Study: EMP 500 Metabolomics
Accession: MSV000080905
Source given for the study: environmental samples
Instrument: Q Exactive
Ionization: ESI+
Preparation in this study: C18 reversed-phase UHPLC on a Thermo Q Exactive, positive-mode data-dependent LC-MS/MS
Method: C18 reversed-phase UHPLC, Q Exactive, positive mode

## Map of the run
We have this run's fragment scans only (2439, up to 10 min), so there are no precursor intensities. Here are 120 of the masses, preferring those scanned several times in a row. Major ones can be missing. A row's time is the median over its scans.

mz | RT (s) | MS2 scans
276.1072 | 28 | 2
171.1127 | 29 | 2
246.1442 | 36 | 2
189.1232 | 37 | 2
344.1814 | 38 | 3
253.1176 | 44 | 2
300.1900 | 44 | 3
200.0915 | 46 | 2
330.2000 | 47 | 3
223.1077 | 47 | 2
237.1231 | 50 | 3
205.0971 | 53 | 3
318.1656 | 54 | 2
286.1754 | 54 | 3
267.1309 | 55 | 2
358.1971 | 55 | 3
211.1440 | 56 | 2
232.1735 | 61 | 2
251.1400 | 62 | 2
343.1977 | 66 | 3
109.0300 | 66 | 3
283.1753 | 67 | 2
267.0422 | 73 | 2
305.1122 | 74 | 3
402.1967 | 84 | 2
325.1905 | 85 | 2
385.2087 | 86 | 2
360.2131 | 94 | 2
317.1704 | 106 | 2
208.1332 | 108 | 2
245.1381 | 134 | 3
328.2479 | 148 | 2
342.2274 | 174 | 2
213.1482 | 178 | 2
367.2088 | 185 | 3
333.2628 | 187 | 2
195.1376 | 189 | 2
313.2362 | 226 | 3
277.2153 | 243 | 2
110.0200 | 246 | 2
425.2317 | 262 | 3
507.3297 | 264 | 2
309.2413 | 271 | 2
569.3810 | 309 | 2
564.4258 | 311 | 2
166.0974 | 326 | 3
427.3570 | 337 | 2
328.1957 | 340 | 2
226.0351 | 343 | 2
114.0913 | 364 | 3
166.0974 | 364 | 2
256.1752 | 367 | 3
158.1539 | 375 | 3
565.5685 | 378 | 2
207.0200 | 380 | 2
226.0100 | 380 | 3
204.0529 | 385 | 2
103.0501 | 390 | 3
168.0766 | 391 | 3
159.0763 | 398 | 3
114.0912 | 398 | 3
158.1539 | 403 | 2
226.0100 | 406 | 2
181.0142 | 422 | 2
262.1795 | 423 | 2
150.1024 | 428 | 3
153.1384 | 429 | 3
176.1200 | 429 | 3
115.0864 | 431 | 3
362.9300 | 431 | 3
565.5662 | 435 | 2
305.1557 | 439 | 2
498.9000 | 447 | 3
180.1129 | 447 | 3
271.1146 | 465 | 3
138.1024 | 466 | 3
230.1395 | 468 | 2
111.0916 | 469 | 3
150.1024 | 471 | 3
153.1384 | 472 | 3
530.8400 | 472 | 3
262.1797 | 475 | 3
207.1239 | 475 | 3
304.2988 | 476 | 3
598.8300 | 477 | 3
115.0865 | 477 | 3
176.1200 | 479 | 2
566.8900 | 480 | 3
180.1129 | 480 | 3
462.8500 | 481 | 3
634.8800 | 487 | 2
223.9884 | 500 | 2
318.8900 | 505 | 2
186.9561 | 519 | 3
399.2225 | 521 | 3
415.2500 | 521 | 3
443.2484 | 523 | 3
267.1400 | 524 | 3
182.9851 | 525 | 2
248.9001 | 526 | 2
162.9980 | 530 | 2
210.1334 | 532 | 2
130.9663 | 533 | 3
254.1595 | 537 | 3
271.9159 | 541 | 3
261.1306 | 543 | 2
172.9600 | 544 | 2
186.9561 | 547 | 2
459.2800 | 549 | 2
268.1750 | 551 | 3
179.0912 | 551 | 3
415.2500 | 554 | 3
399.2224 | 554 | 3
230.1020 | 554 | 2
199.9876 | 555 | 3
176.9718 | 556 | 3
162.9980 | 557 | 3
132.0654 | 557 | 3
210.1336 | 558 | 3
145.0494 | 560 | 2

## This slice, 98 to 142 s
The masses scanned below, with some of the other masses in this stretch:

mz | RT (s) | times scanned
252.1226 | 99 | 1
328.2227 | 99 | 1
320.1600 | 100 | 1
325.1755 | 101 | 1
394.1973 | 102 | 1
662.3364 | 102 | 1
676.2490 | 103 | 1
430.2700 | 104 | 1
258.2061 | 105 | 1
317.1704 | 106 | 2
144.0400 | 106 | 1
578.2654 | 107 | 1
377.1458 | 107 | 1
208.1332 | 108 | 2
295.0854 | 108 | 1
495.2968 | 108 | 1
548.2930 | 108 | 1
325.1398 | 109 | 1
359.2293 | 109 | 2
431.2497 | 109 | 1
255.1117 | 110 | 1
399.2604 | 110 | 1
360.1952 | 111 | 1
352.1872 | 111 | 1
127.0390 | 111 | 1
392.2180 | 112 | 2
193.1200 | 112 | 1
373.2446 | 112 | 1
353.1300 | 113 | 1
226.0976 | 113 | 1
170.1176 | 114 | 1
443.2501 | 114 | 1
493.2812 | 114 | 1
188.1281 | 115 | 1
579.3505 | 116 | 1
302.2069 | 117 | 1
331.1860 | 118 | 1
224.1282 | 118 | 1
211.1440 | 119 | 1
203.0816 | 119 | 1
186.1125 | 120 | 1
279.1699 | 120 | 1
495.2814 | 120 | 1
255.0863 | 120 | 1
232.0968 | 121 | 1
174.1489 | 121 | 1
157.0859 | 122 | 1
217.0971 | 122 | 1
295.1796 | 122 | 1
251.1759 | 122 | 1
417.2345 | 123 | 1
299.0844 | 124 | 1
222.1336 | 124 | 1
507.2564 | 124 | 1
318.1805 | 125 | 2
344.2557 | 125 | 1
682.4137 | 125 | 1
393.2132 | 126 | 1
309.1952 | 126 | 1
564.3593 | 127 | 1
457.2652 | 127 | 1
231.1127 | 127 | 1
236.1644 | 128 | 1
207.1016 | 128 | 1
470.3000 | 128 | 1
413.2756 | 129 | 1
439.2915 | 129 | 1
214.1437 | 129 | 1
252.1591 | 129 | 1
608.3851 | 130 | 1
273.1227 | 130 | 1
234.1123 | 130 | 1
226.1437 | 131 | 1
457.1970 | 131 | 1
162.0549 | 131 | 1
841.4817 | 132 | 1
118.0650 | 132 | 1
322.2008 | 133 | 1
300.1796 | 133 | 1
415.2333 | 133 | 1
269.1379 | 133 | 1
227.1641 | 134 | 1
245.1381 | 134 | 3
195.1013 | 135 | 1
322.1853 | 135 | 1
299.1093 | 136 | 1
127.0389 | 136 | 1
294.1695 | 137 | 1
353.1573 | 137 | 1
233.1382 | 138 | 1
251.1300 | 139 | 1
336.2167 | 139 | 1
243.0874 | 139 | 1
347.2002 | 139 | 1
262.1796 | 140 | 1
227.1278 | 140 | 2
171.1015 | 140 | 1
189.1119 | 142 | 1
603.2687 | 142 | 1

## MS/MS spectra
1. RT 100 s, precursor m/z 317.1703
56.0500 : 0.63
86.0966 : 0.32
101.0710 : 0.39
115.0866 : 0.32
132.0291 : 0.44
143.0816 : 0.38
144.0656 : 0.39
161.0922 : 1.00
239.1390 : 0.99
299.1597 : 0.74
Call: Ion C14H25N2O6+, likely [M+H]+ of C14H24N2O6; structure open. Estimated probability 0.97.
Assigned peaks: m/z 299.1597 C14H23N2O5+ (H2O lost); m/z 239.1390 C12H19N2O3+ (C2H6O3 lost); m/z 161.0922 C6H13N2O3+ (C8H12O3 lost); m/z 144.0656 C6H10NO3+ (C8H15NO3 lost); m/z 143.0816 C6H11N2O2+ (C8H14O4 lost); m/z 132.0291 C4H6NO4+ (C10H19NO2 lost); m/z 115.0866 C5H11N2O+; m/z 101.0710 C4H9N2O+; m/z 86.0966 C5H12N+; m/z 56.0500 C3H6N+
Ranked candidates for C14H24N2O6 [M+H]+: CC(=O)NCCC(NC(=O)CCCCCCC(=O)O)C(=O)O (in silico) 12%; something else 88%

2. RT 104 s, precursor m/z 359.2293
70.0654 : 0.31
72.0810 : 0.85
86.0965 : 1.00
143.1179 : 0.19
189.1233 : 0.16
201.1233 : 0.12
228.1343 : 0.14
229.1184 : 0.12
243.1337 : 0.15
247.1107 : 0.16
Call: Ion C16H31N4O5+, likely [M+H]+ of C16H30N4O5; structure open. Estimated probability 0.93.
Assigned peaks: m/z 243.1337 C11H19N2O4+ (C5H12N2O lost); m/z 229.1184 C10H17N2O4+ (C6H14N2O lost); m/z 228.1343 C10H18N3O3+ (C6H13NO2 lost); m/z 201.1233 C9H17N2O3+ (C7H14N2O2 lost); m/z 189.1233 C8H17N2O3+ (C8H14N2O2 lost); m/z 143.1179 C7H15N2O+; m/z 86.0965 C5H12N+; m/z 72.0810 C4H10N+; m/z 70.0654 C4H8N+

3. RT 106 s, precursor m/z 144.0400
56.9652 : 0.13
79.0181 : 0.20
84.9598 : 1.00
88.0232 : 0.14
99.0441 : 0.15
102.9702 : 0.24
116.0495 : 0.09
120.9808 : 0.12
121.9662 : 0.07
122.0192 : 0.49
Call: No confident match or formula.

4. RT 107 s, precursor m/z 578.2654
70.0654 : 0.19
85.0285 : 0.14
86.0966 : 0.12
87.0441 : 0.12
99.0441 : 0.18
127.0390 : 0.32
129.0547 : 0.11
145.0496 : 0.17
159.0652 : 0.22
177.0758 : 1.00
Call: Low-mass fragments fit 87.0441 C4H7O2+, 86.0966 C5H12N+, 85.0285 C4H5O2+, 70.0654 C4H8N+. Possible markers: 70.0654 (proline immonium).

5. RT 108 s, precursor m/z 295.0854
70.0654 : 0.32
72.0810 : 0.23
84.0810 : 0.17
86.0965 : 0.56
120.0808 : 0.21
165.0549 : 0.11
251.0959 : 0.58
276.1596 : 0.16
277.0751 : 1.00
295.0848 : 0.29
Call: Ion formula probably C12H15N4O3S+. Estimated probability 0.82.
Assigned peaks: m/z 295.0848 precursor; m/z 277.0751 C12H13N4O2S+ (H2O lost); m/z 251.0959 C11H15N4OS+ (CO2 lost); m/z 165.0549 C9H9O3+ (C3H6N4S lost); m/z 120.0808 C8H10N+ (C4H5N3O3S lost); m/z 84.0810 C5H10N+; m/z 72.0810 C4H10N+; m/z 70.0654 C4H8N+

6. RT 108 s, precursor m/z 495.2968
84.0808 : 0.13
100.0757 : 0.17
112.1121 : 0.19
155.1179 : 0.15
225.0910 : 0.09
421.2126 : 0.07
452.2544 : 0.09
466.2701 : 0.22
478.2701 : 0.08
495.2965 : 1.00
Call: Ion C28H39N4O4+, likely [M+H]+ of C28H38N4O4; structure open. Estimated probability 0.98. Likely class: Macrolactams.
Assigned peaks: m/z 495.2965 precursor; m/z 478.2701 C28H36N3O4+ (NH3 lost); m/z 466.2701 C27H36N3O4+ (CH3N lost); m/z 452.2544 C26H34N3O4+ (C2H5N lost); m/z 421.2126 C25H29N2O4+ (C3H10N2 lost); m/z 225.0910 C15H13O2+; m/z 155.1179 C8H15N2O+; m/z 112.1121 C7H14N+; m/z 100.0757 C5H10NO+; m/z 84.0808 C5H10N+
Ranked candidates for C28H38N4O4 [M+H]+: O=C1CC2NCCCNCCCCN(CCCN1)C(=O)CCc1ccc(O)c(c1)Oc1ccc2cc1 (in silico) 18%; something else 82%

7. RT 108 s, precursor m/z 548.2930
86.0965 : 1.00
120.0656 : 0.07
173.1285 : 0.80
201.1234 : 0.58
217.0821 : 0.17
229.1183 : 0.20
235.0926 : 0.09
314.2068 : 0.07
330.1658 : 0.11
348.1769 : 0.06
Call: Ion C23H42N5O10+, likely [M+H]+ of C23H41N5O10; structure open. A better scan would help confirm this. Estimated probability 0.85.
Assigned peaks: m/z 348.1769 C14H26N3O7+; m/z 330.1658 C14H24N3O6+; m/z 314.2068 C15H28N3O4+; m/z 235.0926 C8H15N2O6+; m/z 229.1183 C10H17N2O4+; m/z 217.0821 C8H13N2O5+; m/z 201.1234 C9H17N2O3+; m/z 173.1285 C8H17N2O2+; m/z 120.0656 C4H10NO3+; m/z 86.0965 C5H12N+

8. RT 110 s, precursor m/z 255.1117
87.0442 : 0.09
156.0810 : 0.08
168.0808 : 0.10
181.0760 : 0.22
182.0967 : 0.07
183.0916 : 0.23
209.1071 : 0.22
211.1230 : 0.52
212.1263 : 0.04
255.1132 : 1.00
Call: Ion C15H15N2O2+, likely [M+H]+ of C15H14N2O2; structure open. Estimated probability 0.79.
Assigned peaks: m/z 255.1132 precursor; m/z 211.1230 C14H15N2+ (CO2 lost); m/z 209.1071 C14H13N2+ (CH2O2 lost); m/z 183.0916 C12H11N2+ (C3H4O2 lost); m/z 182.0967 C13H12N+ (C2H3NO2 lost); m/z 181.0760 C12H9N2+ (C3H6O2 lost); m/z 168.0808 C12H10N+ (C3H5NO2 lost); m/z 156.0810 C11H10N+ (C4H5NO2 lost); m/z 87.0442 C4H7O2+ (C11H8N2 lost)

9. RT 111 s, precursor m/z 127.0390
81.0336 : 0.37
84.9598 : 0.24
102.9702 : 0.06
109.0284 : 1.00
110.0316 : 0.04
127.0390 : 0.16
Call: Ion formula C6H7O3+; adduct and structure open. Estimated probability 1.00.
Assigned peaks: m/z 127.0390 precursor; m/z 109.0284 C6H5O2+ (H2O lost); m/z 81.0336 C5H5O+ (CH2O2 lost)

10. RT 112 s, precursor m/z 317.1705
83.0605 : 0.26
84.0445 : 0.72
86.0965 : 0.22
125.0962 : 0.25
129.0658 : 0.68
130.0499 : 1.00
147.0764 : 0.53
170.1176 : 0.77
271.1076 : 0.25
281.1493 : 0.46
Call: Ion C14H25N2O6+, likely [M+H]+ of C14H24N2O6; structure open. Estimated probability 0.97. Likely class: Carboxylic acids and derivatives.
Assigned peaks: m/z 281.1493 C14H21N2O4+ (2 H2O lost); m/z 170.1176 C9H16NO2+ (C5H9NO4 lost); m/z 147.0764 C5H11N2O3+ (C9H14O3 lost); m/z 130.0499 C5H8NO3+ (C9H17NO3 lost); m/z 129.0658 C5H9N2O2+ (C9H16O4 lost); m/z 125.0962 C8H13O+ (C6H12N2O5 lost); m/z 86.0965 C5H12N+; m/z 84.0445 C4H6NO+; m/z 83.0605 C4H7N2+
Ranked candidates for C14H24N2O6 [M+H]+: NC(=O)CCC(NC(=O)CCCCCCCC(=O)O)C(=O)O (in silico) 20%; something else 80%

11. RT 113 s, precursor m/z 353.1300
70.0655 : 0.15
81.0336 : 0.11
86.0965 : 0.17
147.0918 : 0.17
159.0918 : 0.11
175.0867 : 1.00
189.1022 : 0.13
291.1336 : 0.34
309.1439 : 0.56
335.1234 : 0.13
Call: Low-mass fragments fit 159.0918 C10H11N2+, 147.0918 C9H11N2+, 86.0965 C5H12N+, 81.0336 C5H5O+, 70.0655 C4H8N+. Possible markers: 86.0965 (leucine or isoleucine immonium).

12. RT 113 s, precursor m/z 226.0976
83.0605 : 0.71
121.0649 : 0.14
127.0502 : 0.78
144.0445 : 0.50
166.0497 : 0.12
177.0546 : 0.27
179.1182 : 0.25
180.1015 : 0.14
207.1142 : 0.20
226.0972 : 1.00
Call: Ion formula probably C13H12N3O+. This spectrum alone may not be enough to confirm it.

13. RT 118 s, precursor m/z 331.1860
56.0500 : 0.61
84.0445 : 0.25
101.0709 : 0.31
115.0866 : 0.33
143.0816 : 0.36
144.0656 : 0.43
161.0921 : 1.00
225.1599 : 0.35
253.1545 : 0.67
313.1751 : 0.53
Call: Ion C15H27N2O6+, likely [M+H]+ of C15H26N2O6; structure open. Estimated probability 1.00. Likely class: Carboxylic acids and derivatives.
Assigned peaks: m/z 313.1751 C15H25N2O5+ (H2O lost); m/z 253.1545 C13H21N2O3+ (C2H6O3 lost); m/z 225.1599 C12H21N2O2+ (C3H6O4 lost); m/z 161.0921 C6H13N2O3+ (C9H14O3 lost); m/z 144.0656 C6H10NO3+ (C9H17NO3 lost); m/z 143.0816 C6H11N2O2+ (C9H16O4 lost); m/z 115.0866 C5H11N2O+; m/z 101.0709 C4H9N2O+; m/z 84.0445 C4H6NO+; m/z 56.0500 C3H6N+

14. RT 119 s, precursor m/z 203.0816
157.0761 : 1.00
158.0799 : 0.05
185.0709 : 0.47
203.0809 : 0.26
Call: Ion formula C11H11N2O2+; adduct and structure open. Estimated probability 1.00.
Assigned peaks: m/z 203.0809 precursor; m/z 185.0709 C11H9N2O+ (H2O lost); m/z 157.0761 C10H9N2+ (CH2O2 lost)

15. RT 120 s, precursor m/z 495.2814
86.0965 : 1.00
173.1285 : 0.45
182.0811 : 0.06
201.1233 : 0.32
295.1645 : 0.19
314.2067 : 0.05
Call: Ion C24H39N4O7+, likely [M+H]+ of C24H38N4O7; structure open. Estimated probability 0.99. Likely class: Polypeptides.
Assigned peaks: m/z 314.2067 C15H28N3O4+ (C9H11NO3 lost); m/z 295.1645 C15H23N2O4+; m/z 201.1233 C9H17N2O3+; m/z 182.0811 C9H12NO3+; m/z 173.1285 C8H17N2O2+; m/z 86.0965 C5H12N+
Ranked candidates for C24H38N4O7 [M+H]+: CCC(C)C(NC(=O)C(N)CO)C(=O)NC(C(=O)NC(Cc1ccc(O)cc1)C(=O)O)C(C)CC (in silico) 6%; CCC(C)C(NC(=O)C(N)CO)C(=O)NC(CC(C)C)C(=O)NC(Cc1ccc(O)cc1)C(=O)O (in silico) 4%; something else 90%

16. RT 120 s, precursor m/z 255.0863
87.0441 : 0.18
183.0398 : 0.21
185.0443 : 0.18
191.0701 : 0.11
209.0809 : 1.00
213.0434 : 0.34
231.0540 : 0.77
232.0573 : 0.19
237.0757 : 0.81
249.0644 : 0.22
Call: Ion formula C12H15O6+; adduct and structure open. Estimated probability 0.93.
Assigned peaks: m/z 237.0757 C12H13O5+ (H2O lost); m/z 209.0809 C11H13O4+ (CH2O2 lost); m/z 191.0701 C11H11O3+ (CH2O2 + H2O lost); m/z 185.0443 C8H9O5+ (C4H6O lost); m/z 87.0441 C4H7O2+ (C8H8O4 lost)

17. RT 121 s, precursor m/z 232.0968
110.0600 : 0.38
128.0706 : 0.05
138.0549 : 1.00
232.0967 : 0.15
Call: Ion C13H14NO3+, likely [M+H]+ of C13H13NO3; structure open. Estimated probability 0.76.
Assigned peaks: m/z 232.0967 precursor; m/z 138.0549 C7H8NO2+ (C6H6O lost); m/z 128.0706 C6H10NO2+ (C7H4O lost); m/z 110.0600 C6H8NO+ (C7H6O2 lost)
Ranked candidates for C13H13NO3 [M+H]+: C#CCCC(=O)NCC(=O)Oc1ccccc1 (in silico) 13%; O=C1NCCC=C1CC(=O)c1ccc(O)cc1 12%; something else 75%

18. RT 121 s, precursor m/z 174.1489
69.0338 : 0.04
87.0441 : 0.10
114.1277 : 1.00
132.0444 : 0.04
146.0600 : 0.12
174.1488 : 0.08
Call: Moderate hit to Imagabalin, CCCC(C)CC(N)CC(=O)O; C9H19NO2 as [M+H]+. The formula is firmer than the structure. Belongs to Carboxylic acids and derivatives.
Assigned peaks: m/z 174.1488 precursor; m/z 114.1277 C7H16N+ (C2H4O2 lost)

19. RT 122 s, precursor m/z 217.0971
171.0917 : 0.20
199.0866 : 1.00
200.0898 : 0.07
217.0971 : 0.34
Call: Ion C12H13N2O2+, likely [M+H]+ of C12H12N2O2; structure open. Estimated probability 0.91.
Assigned peaks: m/z 217.0971 precursor; m/z 199.0866 C12H11N2O+ (H2O lost); m/z 171.0917 C11H11N2+ (CH2O2 lost)

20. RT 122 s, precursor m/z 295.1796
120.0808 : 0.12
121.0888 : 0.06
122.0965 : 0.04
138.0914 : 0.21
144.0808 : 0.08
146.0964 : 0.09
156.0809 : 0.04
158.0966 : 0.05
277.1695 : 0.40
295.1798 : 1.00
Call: Tentatively Koumidine, CC=C1CN2C3CC1C(CO)C2Cc1c3[nH]c2ccccc12 or a related isomer (C19H22N2O, [M+H]+). Estimated probability 0.51.
Assigned peaks: m/z 295.1798 precursor; m/z 277.1695 C19H21N2+ (H2O lost); m/z 158.0966 C11H12N+ (C8H11NO lost); m/z 156.0809 C11H10N+ (C8H13NO lost); m/z 146.0964 C10H12N+ (C9H11NO lost); m/z 144.0808 C10H10N+ (C9H13NO lost); m/z 138.0914 C8H12NO+ (C11H11N lost); m/z 122.0965 C8H12N+ (C11H11NO lost); m/z 121.0888 C8H11N+•; m/z 120.0808 C8H10N+ (C11H13NO lost)
Ranked candidates for C19H22N2O [M+H]+: Koumidine, CC=C1CN2C3CC1C(CO)C2Cc1c3[nH]c2ccccc12 21%; CC=C1C[N+]2([O-])C3CC1C(C)C2Cc1c3[nH]c2ccccc12 (in silico) 3%; something else 76%

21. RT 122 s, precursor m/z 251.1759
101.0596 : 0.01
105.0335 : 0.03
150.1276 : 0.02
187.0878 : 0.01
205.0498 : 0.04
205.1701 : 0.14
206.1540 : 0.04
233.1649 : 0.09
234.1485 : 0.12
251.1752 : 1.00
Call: Ion formula probably C14H23N2O2+. Estimated probability 0.84.
Assigned peaks: m/z 251.1752 precursor; m/z 234.1485 C14H20NO2+ (NH3 lost); m/z 233.1649 C14H21N2O+ (H2O lost); m/z 206.1540 C13H20NO+ (CH3NO lost); m/z 205.1701 C13H21N2+ (CH2O2 lost); m/z 150.1276 C10H16N+ (C4H7NO2 lost); m/z 105.0335 C7H5O+ (C7H18N2O lost); m/z 101.0596 C5H9O2+ (C9H14N2 lost)

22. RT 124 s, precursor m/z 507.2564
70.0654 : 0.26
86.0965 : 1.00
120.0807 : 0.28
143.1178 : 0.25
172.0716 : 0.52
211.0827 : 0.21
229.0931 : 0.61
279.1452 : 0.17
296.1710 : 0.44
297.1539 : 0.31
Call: Ion C23H35N6O7+, likely [M+H]+ of C23H34N6O7; structure open. Estimated probability 0.95. Likely class: Polypeptides.
Assigned peaks: m/z 297.1539 C13H21N4O4+; m/z 229.0931 C8H13N4O4+; m/z 211.0827 C8H11N4O3+; m/z 172.0716 C6H10N3O3+; m/z 143.1178 C7H15N2O+; m/z 120.0807 C8H10N+; m/z 86.0965 C5H12N+; m/z 70.0654 C4H8N+

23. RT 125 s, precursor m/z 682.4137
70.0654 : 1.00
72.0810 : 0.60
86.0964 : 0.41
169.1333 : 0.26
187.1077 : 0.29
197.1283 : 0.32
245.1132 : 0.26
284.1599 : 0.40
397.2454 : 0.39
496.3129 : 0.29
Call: Ion C32H56N7O9+, likely [M+H]+ of C32H55N7O9; structure open. Estimated probability 0.96. Likely class: Polypeptides.
Assigned peaks: m/z 496.3129 C24H42N5O6+ (C8H14N2O3 lost); m/z 284.1599 C13H22N3O4+; m/z 197.1283 C10H17N2O2+; m/z 187.1077 C8H15N2O3+; m/z 169.1333 C9H17N2O+; m/z 86.0964 C5H12N+; m/z 72.0810 C4H10N+; m/z 70.0654 C4H8N+

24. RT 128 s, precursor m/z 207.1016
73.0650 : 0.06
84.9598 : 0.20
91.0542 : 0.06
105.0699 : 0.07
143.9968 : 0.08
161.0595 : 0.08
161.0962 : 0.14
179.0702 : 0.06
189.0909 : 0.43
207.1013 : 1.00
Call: Ion formula C12H15O3+; adduct and structure open. Estimated probability 1.00.
Assigned peaks: m/z 207.1013 precursor; m/z 189.0909 C12H13O2+ (H2O lost); m/z 179.0702 C10H11O3+ (C2H4 lost); m/z 161.0962 C11H13O+ (CH2O2 lost); m/z 161.0595 C10H9O2+ (C2H6O lost); m/z 105.0699 C8H9+ (C4H6O3 lost); m/z 91.0542 C7H7+ (C5H8O3 lost); m/z 73.0650 C4H9O+ (C8H6O2 lost)

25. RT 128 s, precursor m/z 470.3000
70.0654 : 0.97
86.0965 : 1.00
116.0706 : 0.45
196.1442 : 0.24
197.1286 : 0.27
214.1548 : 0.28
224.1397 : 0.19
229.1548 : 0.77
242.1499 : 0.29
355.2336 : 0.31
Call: Ion C22H40N5O6+, likely [M+H]+ of C22H39N5O6; structure open. Estimated probability 0.98.
Assigned peaks: m/z 355.2336 C17H31N4O4+ (C5H9NO2 lost); m/z 242.1499 C11H20N3O3+; m/z 229.1548 C11H21N2O3+; m/z 224.1397 C11H18N3O2+; m/z 214.1548 C10H20N3O2+; m/z 197.1286 C10H17N2O2+; m/z 196.1442 C10H18N3O+; m/z 116.0706 C5H10NO2+; m/z 86.0965 C5H12N+; m/z 70.0654 C4H8N+
Ranked candidates for C22H39N5O6 [M+H]+: Gln-Leu-Leu-Pro, CC(C)CC(NC(=O)C(N)CCC(N)=O)C(=O)NC(CC(C)C)C(=O)N1CCCC1C(=O)O 8%; CCC(C)C(NC(=O)C(N)CCC(N)=O)C(=O)NC(CC(C)C)C(=O)N1CCCC1C(=O)O (in silico) 5%; something else 87%

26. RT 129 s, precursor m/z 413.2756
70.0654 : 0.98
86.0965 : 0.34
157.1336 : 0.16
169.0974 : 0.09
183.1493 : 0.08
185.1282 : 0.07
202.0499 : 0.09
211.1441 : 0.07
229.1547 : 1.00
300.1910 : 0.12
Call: Level 3: related to the [M+H]+ ion of diprotin A, CCC(C)C(N)C(=O)N1CCCC1C(=O)NC(C(=O)O)C(C)CC, with +C3H5NO (+71.0371 Da). Formula C20H36N4O5, [M+H]+. Treat the relationship as a lead only.
Assigned peaks: m/z 300.1910 C14H26N3O4+ (C6H11NO lost); m/z 229.1547 C11H21N2O3+ (C9H16N2O2 lost); m/z 211.1441 C11H19N2O2+; m/z 183.1493 C10H19N2O+; m/z 169.0974 C8H13N2O2+; m/z 157.1336 C8H17N2O+; m/z 86.0965 C5H12N+; m/z 70.0654 C4H8N+

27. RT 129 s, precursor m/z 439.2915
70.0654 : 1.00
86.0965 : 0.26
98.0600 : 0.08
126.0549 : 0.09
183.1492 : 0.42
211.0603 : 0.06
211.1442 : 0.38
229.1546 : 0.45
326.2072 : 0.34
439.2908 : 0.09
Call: Ion C22H39N4O5+, likely [M+H]+ of C22H38N4O5; structure open. Estimated probability 0.99. Likely class: Polypeptides.
Assigned peaks: m/z 439.2908 precursor; m/z 326.2072 C16H28N3O4+ (C6H11NO lost); m/z 229.1546 C11H21N2O3+; m/z 211.1442 C11H19N2O2+; m/z 183.1492 C10H19N2O+; m/z 126.0549 C6H8NO2+; m/z 98.0600 C5H8NO+; m/z 86.0965 C5H12N+; m/z 70.0654 C4H8N+
Ranked candidates for C22H38N4O5 [M+H]+: CC(C)CC(N)C(=O)N1CCCC1C(=O)N1CCCC1C(=O)NC(CC(C)C)C(=O)O 4%; CCC(C)C(NC(=O)C1CCCN1C(=O)C1CCCN1C(=O)C(N)CC(C)C)C(=O)O (in silico) 4%; CCC(C)C(N)C(=O)N1CCCC1C(=O)N1CCCC1C(=O)NC(C(=O)O)C(C)CC (in silico) 3%; CCC(C)C(N)C(=O)N1CCCC1C(=O)N1CCCC1C(=O)NC(CC(C)C)C(=O)O (in silico) 3%; something else 86%

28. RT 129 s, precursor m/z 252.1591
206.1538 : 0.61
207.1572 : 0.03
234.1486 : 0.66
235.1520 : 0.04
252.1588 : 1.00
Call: Ion C14H22NO3+, likely [M+H]+ of C14H21NO3; structure open. Estimated probability 0.93.
Assigned peaks: m/z 252.1588 precursor; m/z 234.1486 C14H20NO2+ (H2O lost); m/z 206.1538 C13H20NO+ (CH2O2 lost)
Ranked candidates for C14H21NO3 [M+H]+: CC(C)CC(NCCc1ccc(O)cc1)C(=O)O 10%; 8-(5-hydroxy-6-methyl-2-pyridinyl)octanoic acid, Cc1nc(CCCCCCCC(=O)O)ccc1O 6%; 2-[(2-hydroxy-2-phenylethyl)amino]-4-methylpentanoic acid, CC(C)CC(NCC(O)c1ccccc1)C(=O)O 5%; something else 79%

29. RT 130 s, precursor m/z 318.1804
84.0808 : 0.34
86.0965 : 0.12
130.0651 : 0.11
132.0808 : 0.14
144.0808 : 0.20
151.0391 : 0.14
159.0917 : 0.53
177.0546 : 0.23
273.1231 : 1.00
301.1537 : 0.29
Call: Ion C17H24N3O3+, likely [M+H]+ of C17H23N3O3; structure open. Estimated probability 0.84.
Assigned peaks: m/z 301.1537 C17H21N2O3+ (NH3 lost); m/z 273.1231 C15H17N2O3+ (C2H7N lost); m/z 177.0546 C10H9O3+ (C7H15N3 lost); m/z 159.0917 C10H11N2+ (C7H13NO3 lost); m/z 151.0391 C8H7O3+ (C9H17N3 lost); m/z 144.0808 C10H10N+ (C7H14N2O3 lost); m/z 132.0808 C9H10N+ (C8H14N2O3 lost); m/z 130.0651 C9H8N+ (C8H16N2O3 lost); m/z 86.0965 C5H12N+; m/z 84.0808 C5H10N+
Ranked candidates for C17H23N3O3 [M+H]+: tryptophylisoleucine, CCC(C)C(NC(=O)C(N)Cc1c[nH]c2ccccc12)C(=O)O 22%; CC(C)CC(NC(=O)C(N)Cc1c[nH]c2ccccc12)C(=O)O 15%; something else 63%

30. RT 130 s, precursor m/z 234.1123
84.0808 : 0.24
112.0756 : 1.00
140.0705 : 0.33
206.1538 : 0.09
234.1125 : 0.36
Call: Ion C13H16NO3+, likely [M+H]+ of C13H15NO3; structure open. Estimated probability 0.98.
Assigned peaks: m/z 234.1125 precursor; m/z 140.0705 C7H10NO2+ (C6H6O lost); m/z 112.0756 C6H10NO+ (C7H6O2 lost); m/z 84.0808 C5H10N+ (C8H6O3 lost)
Ranked candidates for C13H15NO3 [M+H]+: 1-[2-(4-hydroxyphenyl)-2-oxoethyl]piperidin-2-one, O=C(CN1CCCCC1=O)c1ccc(O)cc1 50%; 1-[2-(2-hydroxyphenyl)-2-oxoethyl]piperidin-2-one, O=C(CN1CCCCC1=O)c1ccccc1O 16%; something else 34%

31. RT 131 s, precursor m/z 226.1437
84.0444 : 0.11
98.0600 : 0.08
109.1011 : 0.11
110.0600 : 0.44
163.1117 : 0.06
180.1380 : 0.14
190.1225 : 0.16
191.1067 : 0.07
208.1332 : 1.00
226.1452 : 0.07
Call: Ion C12H20NO3+, likely [M+H]+ of C12H19NO3; structure open. Estimated probability 0.81.
Assigned peaks: m/z 226.1452 precursor; m/z 208.1332 C12H18NO2+ (H2O lost); m/z 191.1067 C12H15O2+ (H2O + NH3 lost); m/z 190.1225 C12H16NO+ (2 H2O lost); m/z 180.1380 C11H18NO+ (CH2O2 lost); m/z 163.1117 C11H15O+ (CH5NO2 lost); m/z 110.0600 C6H8NO+ (C6H12O2 lost); m/z 109.1011 C8H13+ (C4H7NO3 lost); m/z 98.0600 C5H8NO+ (C7H12O2 lost); m/z 84.0444 C4H6NO+ (C8H14O2 lost)

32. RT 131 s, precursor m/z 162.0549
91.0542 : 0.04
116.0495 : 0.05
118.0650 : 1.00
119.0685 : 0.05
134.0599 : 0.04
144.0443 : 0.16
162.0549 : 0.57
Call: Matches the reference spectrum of Indole-3-carboxylic acid. Formula C9H7NO2, ion [M+H]+, structure O=C(O)c1c[nH]c2ccccc12. Compound class: Organoheterocyclic compounds / Indoles and derivatives.
Assigned peaks: m/z 162.0549 precursor; m/z 144.0443 C9H6NO+ (H2O lost); m/z 134.0599 C8H8NO+ (CO lost); m/z 118.0650 C8H8N+ (CO2 lost); m/z 116.0495 C8H6N+ (CH2O2 lost); m/z 91.0542 C7H7+ (C2HNO2 lost)

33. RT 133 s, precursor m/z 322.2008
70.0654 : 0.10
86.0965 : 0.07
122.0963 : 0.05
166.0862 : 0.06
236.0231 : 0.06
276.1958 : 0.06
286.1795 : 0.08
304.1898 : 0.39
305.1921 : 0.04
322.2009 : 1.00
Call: Ion C18H28NO4+, likely [M+H]+ of C18H27NO4; structure open. Estimated probability 0.84.
Assigned peaks: m/z 322.2009 precursor; m/z 304.1898 C18H26NO3+ (H2O lost); m/z 286.1795 C18H24NO2+ (2 H2O lost); m/z 276.1958 C17H26NO2+ (CH2O2 lost); m/z 166.0862 C9H12NO2+ (C9H16O2 lost); m/z 122.0963 C8H12N+; m/z 86.0965 C5H12N+; m/z 70.0654 C4H8N+

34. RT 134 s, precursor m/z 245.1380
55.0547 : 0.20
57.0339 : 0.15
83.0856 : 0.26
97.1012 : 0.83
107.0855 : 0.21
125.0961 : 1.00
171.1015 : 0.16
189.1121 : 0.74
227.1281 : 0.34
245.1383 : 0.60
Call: Ion formula C12H21O5+; adduct and structure open. Estimated probability 1.00.
Assigned peaks: m/z 245.1383 precursor; m/z 227.1281 C12H19O4+ (H2O lost); m/z 189.1121 C9H17O4+ (C3H4O lost); m/z 171.1015 C9H15O3+ (C3H6O2 lost); m/z 125.0961 C8H13O+ (C4H8O4 lost); m/z 107.0855 C8H11+ (C4H10O5 lost); m/z 97.1012 C7H13+ (C5H8O5 lost); m/z 83.0856 C6H11+ (C6H10O5 lost); m/z 57.0339 C3H5O+ (C9H16O4 lost); m/z 55.0547 C4H7+ (C8H14O5 lost)

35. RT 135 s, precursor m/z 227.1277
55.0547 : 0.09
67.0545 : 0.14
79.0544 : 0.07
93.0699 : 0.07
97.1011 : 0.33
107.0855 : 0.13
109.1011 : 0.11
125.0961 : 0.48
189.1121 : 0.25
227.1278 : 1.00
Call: Ion formula C12H19O4+; adduct and structure open. Estimated probability 1.00.
Assigned peaks: m/z 227.1278 precursor; m/z 189.1121 C9H17O4+ (C3H2 lost); m/z 125.0961 C8H13O+ (C4H6O3 lost); m/z 109.1011 C8H13+ (C4H6O4 lost); m/z 107.0855 C8H11+ (C4H8O4 lost); m/z 97.1011 C7H13+ (C5H6O4 lost); m/z 93.0699 C7H9+ (C5H10O4 lost); m/z 79.0544 C6H7+ (C6H12O4 lost); m/z 67.0545 C5H7+ (C7H12O4 lost); m/z 55.0547 C4H7+ (C8H12O4 lost)

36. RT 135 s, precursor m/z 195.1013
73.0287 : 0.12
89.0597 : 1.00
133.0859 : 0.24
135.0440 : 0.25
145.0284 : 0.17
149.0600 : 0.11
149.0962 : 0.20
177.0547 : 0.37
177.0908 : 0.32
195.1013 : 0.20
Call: Ion C11H15O3+, likely [M+H]+ of C11H14O3; structure open. Estimated probability 0.84.
Assigned peaks: m/z 195.1013 precursor; m/z 177.0908 C11H13O2+ (H2O lost); m/z 149.0962 C10H13O+ (CH2O2 lost); m/z 149.0600 C9H9O2+ (C2H6O lost); m/z 135.0440 C8H7O2+ (C3H8O lost); m/z 73.0287 C3H5O2+ (C8H10O lost)

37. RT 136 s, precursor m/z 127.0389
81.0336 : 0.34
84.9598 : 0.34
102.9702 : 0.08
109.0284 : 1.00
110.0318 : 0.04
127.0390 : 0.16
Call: Ion formula C6H7O3+; adduct and structure open. Estimated probability 1.00.
Assigned peaks: m/z 127.0390 precursor; m/z 109.0284 C6H5O2+ (H2O lost); m/z 81.0336 C5H5O+ (CH2O2 lost)

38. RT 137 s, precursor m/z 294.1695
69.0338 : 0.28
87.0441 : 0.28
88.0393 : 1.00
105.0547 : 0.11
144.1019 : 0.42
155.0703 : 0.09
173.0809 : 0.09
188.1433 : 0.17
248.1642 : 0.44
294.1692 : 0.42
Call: Ion formula C16H24NO4+; adduct and structure open. Estimated probability 0.99. Likely class: Carboxylic acids and derivatives.
Assigned peaks: m/z 294.1692 precursor; m/z 248.1642 C15H22NO2+ (CH2O2 lost); m/z 188.1433 C13H18N+ (C3H6O4 lost); m/z 173.0809 C8H13O4+ (C8H11N lost); m/z 155.0703 C8H11O3+ (C8H13NO lost); m/z 144.1019 C7H14NO2+ (C9H10O2 lost); m/z 105.0547 C4H9O3+ (C12H15NO lost); m/z 88.0393 C3H6NO2+; m/z 87.0441 C4H7O2+; m/z 69.0338 C4H5O+

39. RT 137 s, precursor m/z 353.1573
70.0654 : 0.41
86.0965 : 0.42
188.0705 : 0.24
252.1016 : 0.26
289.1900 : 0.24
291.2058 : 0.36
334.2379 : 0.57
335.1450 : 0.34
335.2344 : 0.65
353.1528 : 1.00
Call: Low-mass fragments fit 86.0965 C5H12N+, 70.0654 C4H8N+. Possible markers: 86.0965 (leucine or isoleucine immonium), 70.0654 (proline immonium).

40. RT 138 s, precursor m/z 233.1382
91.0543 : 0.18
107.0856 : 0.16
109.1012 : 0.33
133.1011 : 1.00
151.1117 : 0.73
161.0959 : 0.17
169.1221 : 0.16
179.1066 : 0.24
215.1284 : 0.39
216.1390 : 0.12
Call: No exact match. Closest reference: Hydroxysebacic acid, O=C(O)CCCCCCC(O)CC(=O)O ([M+H]+ 219.1227), shifted by +14.0157 (+CH2). Formula C11H20O5, [M+H]+. The formula is firmer than the structure.
Assigned peaks: m/z 215.1284 C11H19O4+ (H2O lost); m/z 179.1066 C11H15O2+ (3 H2O lost); m/z 169.1221 C10H17O2+ (CH2O2 + H2O lost); m/z 161.0959 C11H13O+; m/z 151.1117 C10H15O+; m/z 133.1011 C10H13+; m/z 109.1012 C8H13+ (C3H8O5 lost); m/z 107.0856 C8H11+; m/z 91.0543 C7H7+

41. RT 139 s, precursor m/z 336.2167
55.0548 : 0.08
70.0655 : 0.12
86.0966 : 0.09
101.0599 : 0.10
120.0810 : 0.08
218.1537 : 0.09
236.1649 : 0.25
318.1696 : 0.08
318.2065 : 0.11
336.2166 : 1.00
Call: Ion formula probably C19H30NO4+. Estimated probability 0.85.
Assigned peaks: m/z 336.2166 precursor; m/z 318.2065 C19H28NO3+ (H2O lost); m/z 236.1649 C14H22NO2+ (C5H8O2 lost); m/z 218.1537 C14H20NO+ (C5H10O3 lost); m/z 120.0810 C8H10N+; m/z 101.0599 C5H9O2+; m/z 86.0966 C5H12N+; m/z 70.0655 C4H8N+; m/z 55.0548 C4H7+

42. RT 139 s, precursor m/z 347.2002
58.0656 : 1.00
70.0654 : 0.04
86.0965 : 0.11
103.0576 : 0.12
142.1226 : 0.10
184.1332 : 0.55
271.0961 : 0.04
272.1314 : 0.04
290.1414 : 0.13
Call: Low-mass fragments fit 86.0965 C5H12N+, 58.0656 C3H8N+.

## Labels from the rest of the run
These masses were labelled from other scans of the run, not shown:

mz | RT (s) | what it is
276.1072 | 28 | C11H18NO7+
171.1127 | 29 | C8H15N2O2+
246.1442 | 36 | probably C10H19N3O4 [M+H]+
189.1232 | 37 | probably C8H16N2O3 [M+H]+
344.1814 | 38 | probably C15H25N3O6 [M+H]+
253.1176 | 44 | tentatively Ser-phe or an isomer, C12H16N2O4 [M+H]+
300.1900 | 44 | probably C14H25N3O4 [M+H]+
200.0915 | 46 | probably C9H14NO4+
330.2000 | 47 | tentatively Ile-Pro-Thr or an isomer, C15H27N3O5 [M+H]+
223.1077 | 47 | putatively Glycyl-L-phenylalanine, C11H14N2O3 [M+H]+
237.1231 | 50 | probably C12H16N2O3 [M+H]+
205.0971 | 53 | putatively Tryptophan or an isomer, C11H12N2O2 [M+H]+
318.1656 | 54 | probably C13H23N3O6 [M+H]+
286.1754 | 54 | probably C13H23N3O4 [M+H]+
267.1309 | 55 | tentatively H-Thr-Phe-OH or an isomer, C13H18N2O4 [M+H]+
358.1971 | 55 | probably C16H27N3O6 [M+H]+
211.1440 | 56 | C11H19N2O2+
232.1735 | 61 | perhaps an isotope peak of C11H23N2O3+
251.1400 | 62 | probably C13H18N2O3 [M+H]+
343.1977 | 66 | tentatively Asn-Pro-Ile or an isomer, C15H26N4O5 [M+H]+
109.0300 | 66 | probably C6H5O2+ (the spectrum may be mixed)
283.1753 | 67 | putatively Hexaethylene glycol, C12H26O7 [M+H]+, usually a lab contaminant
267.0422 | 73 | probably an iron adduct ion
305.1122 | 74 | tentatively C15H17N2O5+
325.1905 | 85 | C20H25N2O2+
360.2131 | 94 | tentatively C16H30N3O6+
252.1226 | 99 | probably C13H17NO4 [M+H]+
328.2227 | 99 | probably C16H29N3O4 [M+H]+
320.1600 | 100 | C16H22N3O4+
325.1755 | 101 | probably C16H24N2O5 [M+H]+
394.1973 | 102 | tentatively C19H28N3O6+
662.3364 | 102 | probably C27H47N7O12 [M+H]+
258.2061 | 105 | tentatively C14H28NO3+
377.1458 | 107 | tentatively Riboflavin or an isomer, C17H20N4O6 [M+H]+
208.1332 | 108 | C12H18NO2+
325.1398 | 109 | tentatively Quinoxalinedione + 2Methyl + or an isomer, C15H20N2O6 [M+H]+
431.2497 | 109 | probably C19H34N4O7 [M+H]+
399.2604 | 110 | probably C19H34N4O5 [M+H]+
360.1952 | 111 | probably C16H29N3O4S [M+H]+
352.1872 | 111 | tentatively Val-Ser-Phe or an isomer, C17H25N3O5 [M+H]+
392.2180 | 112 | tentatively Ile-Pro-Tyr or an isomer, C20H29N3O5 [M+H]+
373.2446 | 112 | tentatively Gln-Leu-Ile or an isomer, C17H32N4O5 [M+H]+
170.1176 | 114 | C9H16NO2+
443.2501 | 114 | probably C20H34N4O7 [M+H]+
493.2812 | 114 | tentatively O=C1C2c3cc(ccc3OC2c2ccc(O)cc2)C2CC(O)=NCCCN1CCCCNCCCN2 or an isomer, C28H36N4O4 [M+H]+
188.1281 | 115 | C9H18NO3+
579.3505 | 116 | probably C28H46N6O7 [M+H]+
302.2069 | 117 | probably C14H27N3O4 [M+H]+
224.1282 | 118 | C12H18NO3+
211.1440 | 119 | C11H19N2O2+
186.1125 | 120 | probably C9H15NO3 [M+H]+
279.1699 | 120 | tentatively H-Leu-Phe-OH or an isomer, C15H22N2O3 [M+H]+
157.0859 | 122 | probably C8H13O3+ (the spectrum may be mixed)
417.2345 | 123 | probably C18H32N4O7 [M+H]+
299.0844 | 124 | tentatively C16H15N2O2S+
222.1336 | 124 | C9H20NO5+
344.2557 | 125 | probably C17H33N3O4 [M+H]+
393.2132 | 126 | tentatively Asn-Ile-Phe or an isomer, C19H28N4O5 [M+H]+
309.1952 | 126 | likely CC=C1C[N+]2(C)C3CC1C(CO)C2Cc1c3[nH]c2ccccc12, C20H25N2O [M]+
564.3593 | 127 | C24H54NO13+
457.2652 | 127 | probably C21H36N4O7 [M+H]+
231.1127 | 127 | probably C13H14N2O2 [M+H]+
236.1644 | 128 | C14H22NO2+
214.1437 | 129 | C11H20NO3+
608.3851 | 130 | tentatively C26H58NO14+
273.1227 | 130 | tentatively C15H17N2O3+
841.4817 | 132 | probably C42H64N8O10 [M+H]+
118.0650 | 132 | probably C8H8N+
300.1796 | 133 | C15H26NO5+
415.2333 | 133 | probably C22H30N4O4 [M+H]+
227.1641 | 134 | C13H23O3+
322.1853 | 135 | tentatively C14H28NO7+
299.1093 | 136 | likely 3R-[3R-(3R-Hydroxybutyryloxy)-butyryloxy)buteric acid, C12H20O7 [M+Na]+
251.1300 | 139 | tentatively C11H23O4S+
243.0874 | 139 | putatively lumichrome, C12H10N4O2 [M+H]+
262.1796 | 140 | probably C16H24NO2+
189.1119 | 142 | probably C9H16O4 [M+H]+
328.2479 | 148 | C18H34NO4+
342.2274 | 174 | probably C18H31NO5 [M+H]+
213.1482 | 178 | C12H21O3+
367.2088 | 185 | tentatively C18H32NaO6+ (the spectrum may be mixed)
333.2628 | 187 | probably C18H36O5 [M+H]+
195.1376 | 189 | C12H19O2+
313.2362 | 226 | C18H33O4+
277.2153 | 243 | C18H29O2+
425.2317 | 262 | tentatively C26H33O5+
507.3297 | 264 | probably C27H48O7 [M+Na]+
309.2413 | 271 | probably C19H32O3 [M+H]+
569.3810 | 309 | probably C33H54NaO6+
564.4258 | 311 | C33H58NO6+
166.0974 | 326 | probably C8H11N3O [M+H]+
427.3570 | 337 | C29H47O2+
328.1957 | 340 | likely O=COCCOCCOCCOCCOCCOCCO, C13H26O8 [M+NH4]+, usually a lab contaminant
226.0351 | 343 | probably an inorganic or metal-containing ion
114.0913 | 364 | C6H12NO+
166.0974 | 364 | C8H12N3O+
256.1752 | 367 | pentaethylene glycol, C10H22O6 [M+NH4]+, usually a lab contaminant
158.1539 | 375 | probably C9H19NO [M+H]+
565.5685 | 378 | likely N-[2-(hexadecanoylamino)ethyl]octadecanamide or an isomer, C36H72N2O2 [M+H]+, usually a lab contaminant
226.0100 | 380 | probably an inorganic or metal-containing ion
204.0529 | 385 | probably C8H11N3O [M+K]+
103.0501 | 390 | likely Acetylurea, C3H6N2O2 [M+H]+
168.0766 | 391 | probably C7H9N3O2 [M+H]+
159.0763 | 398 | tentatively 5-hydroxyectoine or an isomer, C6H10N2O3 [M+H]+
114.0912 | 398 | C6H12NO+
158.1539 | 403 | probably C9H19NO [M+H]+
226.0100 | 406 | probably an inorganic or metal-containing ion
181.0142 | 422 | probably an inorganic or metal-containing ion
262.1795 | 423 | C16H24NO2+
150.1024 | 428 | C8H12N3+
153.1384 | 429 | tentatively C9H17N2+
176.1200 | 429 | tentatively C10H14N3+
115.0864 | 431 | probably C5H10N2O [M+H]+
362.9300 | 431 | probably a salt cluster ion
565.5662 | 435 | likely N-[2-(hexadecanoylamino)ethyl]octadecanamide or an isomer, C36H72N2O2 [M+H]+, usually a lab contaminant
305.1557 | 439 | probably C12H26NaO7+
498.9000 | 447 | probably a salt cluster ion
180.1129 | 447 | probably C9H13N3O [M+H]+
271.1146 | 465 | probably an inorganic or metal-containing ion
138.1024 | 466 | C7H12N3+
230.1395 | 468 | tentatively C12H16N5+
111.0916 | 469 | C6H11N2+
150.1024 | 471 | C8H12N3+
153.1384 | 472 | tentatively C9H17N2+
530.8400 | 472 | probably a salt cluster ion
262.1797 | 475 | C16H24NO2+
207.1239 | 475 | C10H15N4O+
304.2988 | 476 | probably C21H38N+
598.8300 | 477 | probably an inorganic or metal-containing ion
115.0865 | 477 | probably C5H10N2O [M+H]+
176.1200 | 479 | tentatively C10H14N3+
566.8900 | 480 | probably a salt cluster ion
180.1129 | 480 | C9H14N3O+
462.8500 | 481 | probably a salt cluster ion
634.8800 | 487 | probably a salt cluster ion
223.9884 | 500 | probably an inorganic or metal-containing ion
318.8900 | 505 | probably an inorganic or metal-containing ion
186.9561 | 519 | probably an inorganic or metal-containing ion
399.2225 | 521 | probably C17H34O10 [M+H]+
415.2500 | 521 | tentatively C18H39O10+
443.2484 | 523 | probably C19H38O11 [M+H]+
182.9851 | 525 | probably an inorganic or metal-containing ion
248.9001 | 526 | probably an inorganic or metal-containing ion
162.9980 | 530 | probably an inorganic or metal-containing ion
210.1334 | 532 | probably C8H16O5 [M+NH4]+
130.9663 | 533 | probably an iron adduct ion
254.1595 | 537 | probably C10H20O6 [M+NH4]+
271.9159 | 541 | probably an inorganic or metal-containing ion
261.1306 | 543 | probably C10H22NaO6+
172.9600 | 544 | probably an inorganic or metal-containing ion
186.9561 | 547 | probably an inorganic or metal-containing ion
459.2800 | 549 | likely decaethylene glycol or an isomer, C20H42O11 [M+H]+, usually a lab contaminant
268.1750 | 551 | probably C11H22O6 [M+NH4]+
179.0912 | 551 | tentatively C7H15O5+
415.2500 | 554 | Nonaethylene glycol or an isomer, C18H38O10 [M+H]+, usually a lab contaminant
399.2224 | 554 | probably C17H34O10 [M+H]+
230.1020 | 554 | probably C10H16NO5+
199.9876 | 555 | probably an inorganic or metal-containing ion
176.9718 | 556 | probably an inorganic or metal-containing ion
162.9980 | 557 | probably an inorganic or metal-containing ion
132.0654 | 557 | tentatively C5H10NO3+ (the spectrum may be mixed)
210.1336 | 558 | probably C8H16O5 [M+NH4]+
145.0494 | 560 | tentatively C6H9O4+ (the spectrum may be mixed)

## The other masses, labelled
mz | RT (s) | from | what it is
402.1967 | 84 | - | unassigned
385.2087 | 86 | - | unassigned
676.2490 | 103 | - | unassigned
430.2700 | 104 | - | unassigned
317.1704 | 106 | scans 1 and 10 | probably C14H24N2O6 [M+H]+
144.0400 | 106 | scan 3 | unassigned
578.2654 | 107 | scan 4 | unassigned
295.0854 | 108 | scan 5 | tentatively C12H15N4O3S+
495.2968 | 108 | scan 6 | probably C28H38N4O4 [M+H]+
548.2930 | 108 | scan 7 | probably C23H41N5O10 [M+H]+
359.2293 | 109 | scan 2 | probably C16H30N4O5 [M+H]+
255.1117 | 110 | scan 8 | probably C15H14N2O2 [M+H]+
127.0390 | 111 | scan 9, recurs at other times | C6H7O3+ (perhaps background, or a peak's tail)
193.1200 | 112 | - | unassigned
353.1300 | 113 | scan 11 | unassigned
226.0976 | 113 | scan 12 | tentatively C13H12N3O+
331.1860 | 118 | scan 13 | probably C15H26N2O6 [M+H]+
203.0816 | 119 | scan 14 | C11H11N2O2+
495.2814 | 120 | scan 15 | probably C24H38N4O7 [M+H]+
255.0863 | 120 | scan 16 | C12H15O6+
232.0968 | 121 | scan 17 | probably C13H13NO3 [M+H]+
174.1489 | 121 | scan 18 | tentatively Imagabalin or an isomer, C9H19NO2 [M+H]+
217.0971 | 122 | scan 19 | probably C12H12N2O2 [M+H]+
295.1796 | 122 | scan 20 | tentatively Koumidine or an isomer, C19H22N2O [M+H]+
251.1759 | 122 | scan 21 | tentatively C14H23N2O2+
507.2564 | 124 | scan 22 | probably C23H34N6O7 [M+H]+
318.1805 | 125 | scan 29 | probably C17H23N3O3 [M+H]+
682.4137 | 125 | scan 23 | probably C32H55N7O9 [M+H]+
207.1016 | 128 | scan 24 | C12H15O3+
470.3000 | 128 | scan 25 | probably C22H39N5O6 [M+H]+
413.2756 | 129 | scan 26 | probably C20H36N4O5 [M+H]+
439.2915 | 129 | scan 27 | probably C22H38N4O5 [M+H]+
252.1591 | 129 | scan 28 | probably C14H21NO3 [M+H]+
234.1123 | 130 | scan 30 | probably C13H15NO3 [M+H]+
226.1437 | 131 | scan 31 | probably C12H19NO3 [M+H]+
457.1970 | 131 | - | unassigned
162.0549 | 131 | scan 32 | putatively Indole-3-carboxylic acid, C9H7NO2 [M+H]+
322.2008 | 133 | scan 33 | probably C18H27NO4 [M+H]+
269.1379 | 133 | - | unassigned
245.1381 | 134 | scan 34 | C12H21O5+
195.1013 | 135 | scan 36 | probably C11H14O3 [M+H]+
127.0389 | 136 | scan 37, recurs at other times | C6H7O3+ (perhaps background, or a peak's tail)
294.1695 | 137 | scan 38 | C16H24NO4+
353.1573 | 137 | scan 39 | unassigned
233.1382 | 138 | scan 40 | probably C11H20O5 [M+H]+
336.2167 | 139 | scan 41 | tentatively C19H30NO4+
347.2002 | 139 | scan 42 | unassigned
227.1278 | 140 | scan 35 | C12H19O4+
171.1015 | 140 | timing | probably [M+H-H2O]+ of the molecule that gives 189.1119 (C9H16O4)
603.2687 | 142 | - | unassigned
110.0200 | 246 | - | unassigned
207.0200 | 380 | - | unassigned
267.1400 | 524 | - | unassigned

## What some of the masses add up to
- At 142 s, 2 masses probably come from one molecule, C9H16O4: 189.1119 [M+H]+ and 171.1015 [M+H-H2O]+.